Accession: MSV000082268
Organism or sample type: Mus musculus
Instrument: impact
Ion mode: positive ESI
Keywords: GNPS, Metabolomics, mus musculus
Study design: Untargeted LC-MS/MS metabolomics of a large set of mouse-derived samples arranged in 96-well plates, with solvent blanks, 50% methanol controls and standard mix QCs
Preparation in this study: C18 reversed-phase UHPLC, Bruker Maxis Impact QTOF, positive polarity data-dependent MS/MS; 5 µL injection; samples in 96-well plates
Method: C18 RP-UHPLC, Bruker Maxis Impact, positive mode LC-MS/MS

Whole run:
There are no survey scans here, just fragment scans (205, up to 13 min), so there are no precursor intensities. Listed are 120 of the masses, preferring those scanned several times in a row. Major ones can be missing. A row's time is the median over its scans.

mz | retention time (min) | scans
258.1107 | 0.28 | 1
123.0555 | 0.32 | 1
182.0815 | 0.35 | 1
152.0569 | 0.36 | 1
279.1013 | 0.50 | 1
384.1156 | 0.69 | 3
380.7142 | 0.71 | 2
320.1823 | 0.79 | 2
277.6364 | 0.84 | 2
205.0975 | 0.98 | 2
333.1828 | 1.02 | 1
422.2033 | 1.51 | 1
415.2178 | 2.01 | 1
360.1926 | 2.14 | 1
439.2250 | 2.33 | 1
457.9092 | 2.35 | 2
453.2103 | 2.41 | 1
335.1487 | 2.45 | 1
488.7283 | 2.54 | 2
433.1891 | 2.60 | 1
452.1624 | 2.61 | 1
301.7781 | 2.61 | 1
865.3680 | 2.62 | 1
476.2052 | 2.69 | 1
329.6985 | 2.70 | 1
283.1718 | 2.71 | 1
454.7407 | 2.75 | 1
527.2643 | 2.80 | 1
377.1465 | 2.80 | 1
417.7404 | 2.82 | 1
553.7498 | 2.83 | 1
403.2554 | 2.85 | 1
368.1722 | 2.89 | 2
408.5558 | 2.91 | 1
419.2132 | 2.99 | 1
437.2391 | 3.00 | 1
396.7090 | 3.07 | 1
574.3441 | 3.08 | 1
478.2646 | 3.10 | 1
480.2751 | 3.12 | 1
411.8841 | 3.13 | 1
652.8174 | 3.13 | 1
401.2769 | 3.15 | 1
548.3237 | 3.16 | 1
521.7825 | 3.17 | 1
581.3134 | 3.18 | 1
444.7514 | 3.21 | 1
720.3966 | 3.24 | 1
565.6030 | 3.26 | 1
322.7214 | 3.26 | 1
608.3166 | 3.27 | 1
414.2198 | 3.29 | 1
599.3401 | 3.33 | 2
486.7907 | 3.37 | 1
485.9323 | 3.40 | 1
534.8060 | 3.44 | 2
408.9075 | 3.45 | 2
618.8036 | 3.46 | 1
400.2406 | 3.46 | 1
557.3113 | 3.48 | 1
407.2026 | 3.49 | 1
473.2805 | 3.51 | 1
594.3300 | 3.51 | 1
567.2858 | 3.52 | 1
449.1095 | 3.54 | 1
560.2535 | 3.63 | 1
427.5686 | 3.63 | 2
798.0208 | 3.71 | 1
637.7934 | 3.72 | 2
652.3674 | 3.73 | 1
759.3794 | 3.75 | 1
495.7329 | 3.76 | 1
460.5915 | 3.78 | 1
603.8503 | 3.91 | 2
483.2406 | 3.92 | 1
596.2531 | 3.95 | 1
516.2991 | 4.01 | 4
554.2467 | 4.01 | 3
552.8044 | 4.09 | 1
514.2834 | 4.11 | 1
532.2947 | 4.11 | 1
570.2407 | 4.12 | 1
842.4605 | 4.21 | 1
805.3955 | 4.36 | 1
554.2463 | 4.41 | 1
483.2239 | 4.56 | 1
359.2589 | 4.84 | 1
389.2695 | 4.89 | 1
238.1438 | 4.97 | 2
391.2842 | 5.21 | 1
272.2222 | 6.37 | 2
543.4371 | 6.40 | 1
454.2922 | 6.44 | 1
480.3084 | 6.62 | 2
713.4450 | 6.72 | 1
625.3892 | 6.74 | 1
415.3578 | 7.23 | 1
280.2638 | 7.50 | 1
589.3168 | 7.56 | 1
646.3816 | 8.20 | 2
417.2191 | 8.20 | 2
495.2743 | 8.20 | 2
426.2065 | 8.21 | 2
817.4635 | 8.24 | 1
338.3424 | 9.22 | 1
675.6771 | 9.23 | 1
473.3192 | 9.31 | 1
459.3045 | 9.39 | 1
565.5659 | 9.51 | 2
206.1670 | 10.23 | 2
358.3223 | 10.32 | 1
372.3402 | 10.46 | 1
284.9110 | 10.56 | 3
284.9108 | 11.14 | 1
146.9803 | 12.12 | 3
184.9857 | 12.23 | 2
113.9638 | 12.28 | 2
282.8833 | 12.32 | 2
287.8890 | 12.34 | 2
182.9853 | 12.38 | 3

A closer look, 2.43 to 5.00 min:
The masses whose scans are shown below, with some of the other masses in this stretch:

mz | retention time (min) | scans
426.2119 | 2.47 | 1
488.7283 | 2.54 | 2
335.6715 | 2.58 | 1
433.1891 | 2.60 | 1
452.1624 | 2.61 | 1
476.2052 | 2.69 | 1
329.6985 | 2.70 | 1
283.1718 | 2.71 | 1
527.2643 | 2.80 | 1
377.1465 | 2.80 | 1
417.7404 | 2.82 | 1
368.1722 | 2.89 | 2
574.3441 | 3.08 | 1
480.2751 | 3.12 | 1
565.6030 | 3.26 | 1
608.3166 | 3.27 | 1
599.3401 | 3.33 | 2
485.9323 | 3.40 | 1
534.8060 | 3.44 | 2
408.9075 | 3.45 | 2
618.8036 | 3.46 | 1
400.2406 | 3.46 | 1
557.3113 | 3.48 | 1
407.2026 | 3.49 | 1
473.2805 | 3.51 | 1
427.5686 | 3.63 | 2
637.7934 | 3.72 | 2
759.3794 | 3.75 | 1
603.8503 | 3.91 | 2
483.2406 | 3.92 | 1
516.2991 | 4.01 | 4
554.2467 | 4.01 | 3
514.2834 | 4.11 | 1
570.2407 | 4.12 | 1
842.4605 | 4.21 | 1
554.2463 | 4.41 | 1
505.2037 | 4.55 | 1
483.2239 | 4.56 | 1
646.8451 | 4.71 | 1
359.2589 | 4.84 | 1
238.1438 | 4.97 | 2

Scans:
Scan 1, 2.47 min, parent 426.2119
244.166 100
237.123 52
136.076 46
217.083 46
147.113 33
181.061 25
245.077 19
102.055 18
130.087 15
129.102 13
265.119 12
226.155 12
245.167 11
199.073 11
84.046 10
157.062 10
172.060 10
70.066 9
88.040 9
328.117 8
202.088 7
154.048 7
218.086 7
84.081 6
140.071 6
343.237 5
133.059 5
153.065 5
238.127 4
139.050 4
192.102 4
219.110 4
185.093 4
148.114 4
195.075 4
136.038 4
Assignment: By mass alone: 147.113 C6H15N2O2+, 140.071 C7H10NO2+, 136.076 C8H10NO+, 130.087 C6H12NO2+, 102.055 C4H8NO2+, 88.040 C3H6NO2+, 84.081 C5H10N+. Often a marker: 136.076 (tyrosine immonium); isomers are possible. No confident formula. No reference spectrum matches.

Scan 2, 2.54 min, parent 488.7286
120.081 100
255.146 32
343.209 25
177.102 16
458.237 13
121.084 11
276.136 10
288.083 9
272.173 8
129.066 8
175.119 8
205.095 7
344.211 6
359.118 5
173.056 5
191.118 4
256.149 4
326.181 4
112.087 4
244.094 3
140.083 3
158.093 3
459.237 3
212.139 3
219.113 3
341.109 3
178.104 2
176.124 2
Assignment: By mass alone: 173.056 C6H9N2O4+, 129.066 C5H9N2O2+. No confident formula. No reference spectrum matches.

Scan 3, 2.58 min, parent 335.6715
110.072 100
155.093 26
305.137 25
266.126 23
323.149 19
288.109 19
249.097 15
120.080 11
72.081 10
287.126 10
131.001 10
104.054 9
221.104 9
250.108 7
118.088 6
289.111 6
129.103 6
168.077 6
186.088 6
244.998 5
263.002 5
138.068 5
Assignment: By mass alone: 110.072 C5H8N3+, 72.081 C4H10N+. Often a marker: 110.072 (histidine immonium); isomers are possible. No confident formula. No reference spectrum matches.

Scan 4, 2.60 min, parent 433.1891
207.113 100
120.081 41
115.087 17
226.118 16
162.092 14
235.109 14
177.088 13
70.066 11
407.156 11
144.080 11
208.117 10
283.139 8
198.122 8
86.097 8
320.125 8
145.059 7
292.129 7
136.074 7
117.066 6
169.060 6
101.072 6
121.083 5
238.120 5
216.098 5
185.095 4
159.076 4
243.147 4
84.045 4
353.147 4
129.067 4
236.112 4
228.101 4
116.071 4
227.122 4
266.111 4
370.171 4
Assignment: By mass alone: 117.066 C4H9N2O2+, 115.087 C5H11N2O+, 86.097 C5H12N+. No confident formula. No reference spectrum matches.

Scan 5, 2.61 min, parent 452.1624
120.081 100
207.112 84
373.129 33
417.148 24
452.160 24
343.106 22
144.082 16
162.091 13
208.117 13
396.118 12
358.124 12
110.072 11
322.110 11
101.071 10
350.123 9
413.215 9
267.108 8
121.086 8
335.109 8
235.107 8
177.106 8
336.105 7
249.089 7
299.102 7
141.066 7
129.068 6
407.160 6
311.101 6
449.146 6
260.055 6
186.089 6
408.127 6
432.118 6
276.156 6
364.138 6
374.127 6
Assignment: By mass alone: 141.066 C6H9N2O2+, 101.071 C4H9N2O+. No confident formula. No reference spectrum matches.

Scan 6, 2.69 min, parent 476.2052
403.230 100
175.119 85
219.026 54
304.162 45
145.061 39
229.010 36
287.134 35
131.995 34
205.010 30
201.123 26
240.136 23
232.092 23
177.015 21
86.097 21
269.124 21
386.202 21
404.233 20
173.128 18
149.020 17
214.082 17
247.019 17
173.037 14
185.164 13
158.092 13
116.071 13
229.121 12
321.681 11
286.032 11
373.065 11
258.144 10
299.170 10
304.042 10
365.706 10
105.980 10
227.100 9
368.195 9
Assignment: By mass alone: 145.061 C5H9N2O3+, 116.071 C5H10NO2+. No confident formula. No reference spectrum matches.

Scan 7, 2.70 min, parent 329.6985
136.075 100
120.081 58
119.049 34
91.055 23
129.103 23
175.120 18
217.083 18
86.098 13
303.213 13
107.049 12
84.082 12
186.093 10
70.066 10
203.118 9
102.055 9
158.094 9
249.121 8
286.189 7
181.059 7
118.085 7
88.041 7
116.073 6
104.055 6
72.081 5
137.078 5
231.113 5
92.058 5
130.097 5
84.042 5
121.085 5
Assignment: By mass alone: 129.103 C6H13N2O+, 107.049 C7H7O+, 102.055 C4H8NO2+. No confident formula. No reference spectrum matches.

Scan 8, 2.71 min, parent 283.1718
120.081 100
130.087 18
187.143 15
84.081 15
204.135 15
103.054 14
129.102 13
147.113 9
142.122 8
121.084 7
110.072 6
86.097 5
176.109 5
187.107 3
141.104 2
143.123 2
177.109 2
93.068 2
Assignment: No confident formula. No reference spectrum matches.

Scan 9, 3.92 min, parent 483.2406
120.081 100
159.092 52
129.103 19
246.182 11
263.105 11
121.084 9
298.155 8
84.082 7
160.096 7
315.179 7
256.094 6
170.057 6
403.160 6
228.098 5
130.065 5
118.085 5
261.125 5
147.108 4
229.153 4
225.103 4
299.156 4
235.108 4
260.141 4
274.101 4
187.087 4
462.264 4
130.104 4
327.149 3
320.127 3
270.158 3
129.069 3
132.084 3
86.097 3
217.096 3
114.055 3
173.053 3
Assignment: By mass alone: 159.092 C10H11N2+, 129.103 C6H13N2O+. Often a marker: 159.092 (tryptophan immonium); isomers are possible. No confident formula. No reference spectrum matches.

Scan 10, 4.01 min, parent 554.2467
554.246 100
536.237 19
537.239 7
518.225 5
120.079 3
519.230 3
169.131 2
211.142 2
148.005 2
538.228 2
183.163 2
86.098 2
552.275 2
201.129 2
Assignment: Losses from the precursor: H2O to 536.237, 2 H2O to 518.225. No confident formula. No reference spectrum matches.

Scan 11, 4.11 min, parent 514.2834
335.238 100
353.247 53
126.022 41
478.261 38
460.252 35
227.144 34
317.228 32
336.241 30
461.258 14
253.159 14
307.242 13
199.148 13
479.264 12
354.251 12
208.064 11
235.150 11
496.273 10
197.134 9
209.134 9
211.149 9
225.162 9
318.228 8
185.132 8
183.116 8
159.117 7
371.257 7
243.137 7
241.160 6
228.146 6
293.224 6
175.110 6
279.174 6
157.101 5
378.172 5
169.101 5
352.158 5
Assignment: Likely 7-oxo-taurodeoxycholate, CC(CCC(=O)NCCS(=O)(=O)O)C1CCC2C3C(=O)CC4CC(O)CCC4(C)C3CC(O)C12C (C26H43NO7S, [M+H]+). Confidence 0.70. Likely class: Steroids and steroid derivatives.
Peak assignments:
m/z 126.022 C2H8NO3S+
m/z 157.101 C12H13+
m/z 159.117 C12H15+
m/z 169.101 C13H13+
m/z 183.116 C14H15+
m/z 185.132 C14H17+
m/z 197.134 C15H17+
m/z 199.148 C15H19+
m/z 208.064 C7H14NO4S+ from *C(C)CCC(=O)NCCS(=O)(=O)O
m/z 209.134 C16H17+
m/z 211.149 C16H19+
m/z 227.144 C16H19O+
m/z 241.160 C17H21O+
m/z 253.159 C18H21O+
m/z 279.174 C20H23O+
m/z 307.242 C23H31+
m/z 317.228 C24H29+
m/z 335.238 C24H31O+
m/z 352.158 C18H26NO4S+ loss of C8H18O3
m/z 353.247 C24H33O2+
m/z 371.257 C24H35O3+
m/z 460.252 C26H38NO4S+ loss of 3 H2O
m/z 478.261 C26H40NO5S+ loss of 2 H2O
m/z 496.273 C26H42NO6S+ loss of H2O
Possible structures for C26H43NO7S [M+H]+ (probability):
7-oxo-taurodeoxycholate, CC(CCC(=O)NCCS(=O)(=O)O)C1CCC2C3C(=O)CC4CC(O)CCC4(C)C3CC(O)C12C, p=70%
not listed, p=30%

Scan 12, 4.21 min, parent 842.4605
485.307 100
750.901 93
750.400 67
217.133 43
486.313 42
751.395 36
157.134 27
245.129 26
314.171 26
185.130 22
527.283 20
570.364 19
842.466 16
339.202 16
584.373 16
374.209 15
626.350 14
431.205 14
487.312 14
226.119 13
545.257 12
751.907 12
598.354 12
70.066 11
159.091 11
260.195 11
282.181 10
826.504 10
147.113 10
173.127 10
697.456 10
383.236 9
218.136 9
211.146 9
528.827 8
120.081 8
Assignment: Losses from the precursor: C3H9NO2 to 751.395. By mass alone: 157.134 C8H17N2O+, 147.113 C6H15N2O2+. No confident formula. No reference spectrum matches.

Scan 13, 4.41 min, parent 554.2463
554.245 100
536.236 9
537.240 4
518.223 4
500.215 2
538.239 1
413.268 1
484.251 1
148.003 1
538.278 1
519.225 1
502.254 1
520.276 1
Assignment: Losses from the precursor: H2O to 536.236, 3 H2O to 500.215. No confident formula. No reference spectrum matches.

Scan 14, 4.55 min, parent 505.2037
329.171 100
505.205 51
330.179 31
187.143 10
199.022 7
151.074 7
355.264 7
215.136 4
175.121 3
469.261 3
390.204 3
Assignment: Likely formula C24H34O10 ([M+Na]+, ion C24H34NaO10+).

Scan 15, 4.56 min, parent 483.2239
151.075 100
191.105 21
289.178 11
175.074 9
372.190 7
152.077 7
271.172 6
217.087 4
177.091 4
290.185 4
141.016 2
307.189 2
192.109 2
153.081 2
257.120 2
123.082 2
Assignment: Likely formula C24H34O10 ([M+H]+, ion C24H35O10+). This scan alone may not settle the call. Confidence 0.77.
Peak assignments:
m/z 151.075 C9H11O2+
m/z 177.091 C11H13O2+

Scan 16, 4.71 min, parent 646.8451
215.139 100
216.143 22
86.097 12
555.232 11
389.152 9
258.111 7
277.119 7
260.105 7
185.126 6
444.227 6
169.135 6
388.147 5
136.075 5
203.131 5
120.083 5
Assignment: By mass alone: 136.075 C8H10NO+, 86.097 C5H12N+. No confident formula. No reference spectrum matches.

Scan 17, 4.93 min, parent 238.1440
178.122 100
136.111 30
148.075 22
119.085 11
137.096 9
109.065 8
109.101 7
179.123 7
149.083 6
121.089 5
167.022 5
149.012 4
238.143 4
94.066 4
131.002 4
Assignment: Likely formula C13H19NO3 ([M+H]+, ion C13H20NO3+). Confidence 0.85.
Peak assignments:
m/z 109.065 C7H9O+ loss of C6H11NO2
m/z 109.101 C8H13+ loss of C5H7NO3
m/z 119.085 C9H11+ loss of C4H9NO3
m/z 137.096 C9H13O+ loss of C4H7NO2
m/z 148.075 C9H10NO+ loss of C4H10O2
m/z 178.122 C11H16NO+ loss of C2H4O2
m/z 238.143 C13H20NO3+ (precursor)

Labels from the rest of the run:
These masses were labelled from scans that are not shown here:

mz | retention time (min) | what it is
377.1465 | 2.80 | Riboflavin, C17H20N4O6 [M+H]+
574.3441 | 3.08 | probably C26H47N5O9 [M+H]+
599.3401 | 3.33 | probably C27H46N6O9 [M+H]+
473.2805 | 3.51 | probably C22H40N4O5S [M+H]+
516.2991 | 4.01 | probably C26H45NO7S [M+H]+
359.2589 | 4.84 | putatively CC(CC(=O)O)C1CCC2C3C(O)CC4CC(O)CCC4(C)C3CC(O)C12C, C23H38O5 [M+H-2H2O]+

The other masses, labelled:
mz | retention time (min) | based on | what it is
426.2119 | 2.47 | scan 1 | unknown
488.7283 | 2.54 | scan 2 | unknown
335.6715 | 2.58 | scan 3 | unknown
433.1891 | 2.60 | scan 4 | unknown
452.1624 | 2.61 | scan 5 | unknown
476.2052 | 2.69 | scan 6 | unknown
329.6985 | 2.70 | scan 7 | unknown
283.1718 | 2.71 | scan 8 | unknown
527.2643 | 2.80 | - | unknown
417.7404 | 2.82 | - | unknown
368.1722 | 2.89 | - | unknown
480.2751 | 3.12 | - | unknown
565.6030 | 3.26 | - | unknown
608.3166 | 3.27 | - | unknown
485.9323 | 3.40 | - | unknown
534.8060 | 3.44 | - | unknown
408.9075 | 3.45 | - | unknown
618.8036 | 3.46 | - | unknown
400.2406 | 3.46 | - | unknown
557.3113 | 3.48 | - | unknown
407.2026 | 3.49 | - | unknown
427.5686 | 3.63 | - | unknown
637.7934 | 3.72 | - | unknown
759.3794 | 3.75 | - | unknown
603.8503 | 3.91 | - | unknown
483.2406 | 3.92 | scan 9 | unknown
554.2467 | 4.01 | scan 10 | unknown
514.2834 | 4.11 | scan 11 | likely 7-oxo-taurodeoxycholate, C26H43NO7S [M+H]+
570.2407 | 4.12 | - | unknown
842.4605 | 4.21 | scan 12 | unknown
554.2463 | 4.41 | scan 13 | unknown
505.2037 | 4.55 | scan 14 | probably C24H34O10 [M+Na]+
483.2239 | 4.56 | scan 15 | probably C24H34O10 [M+H]+
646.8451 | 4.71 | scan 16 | unknown
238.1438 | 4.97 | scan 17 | probably C13H19NO3 [M+H]+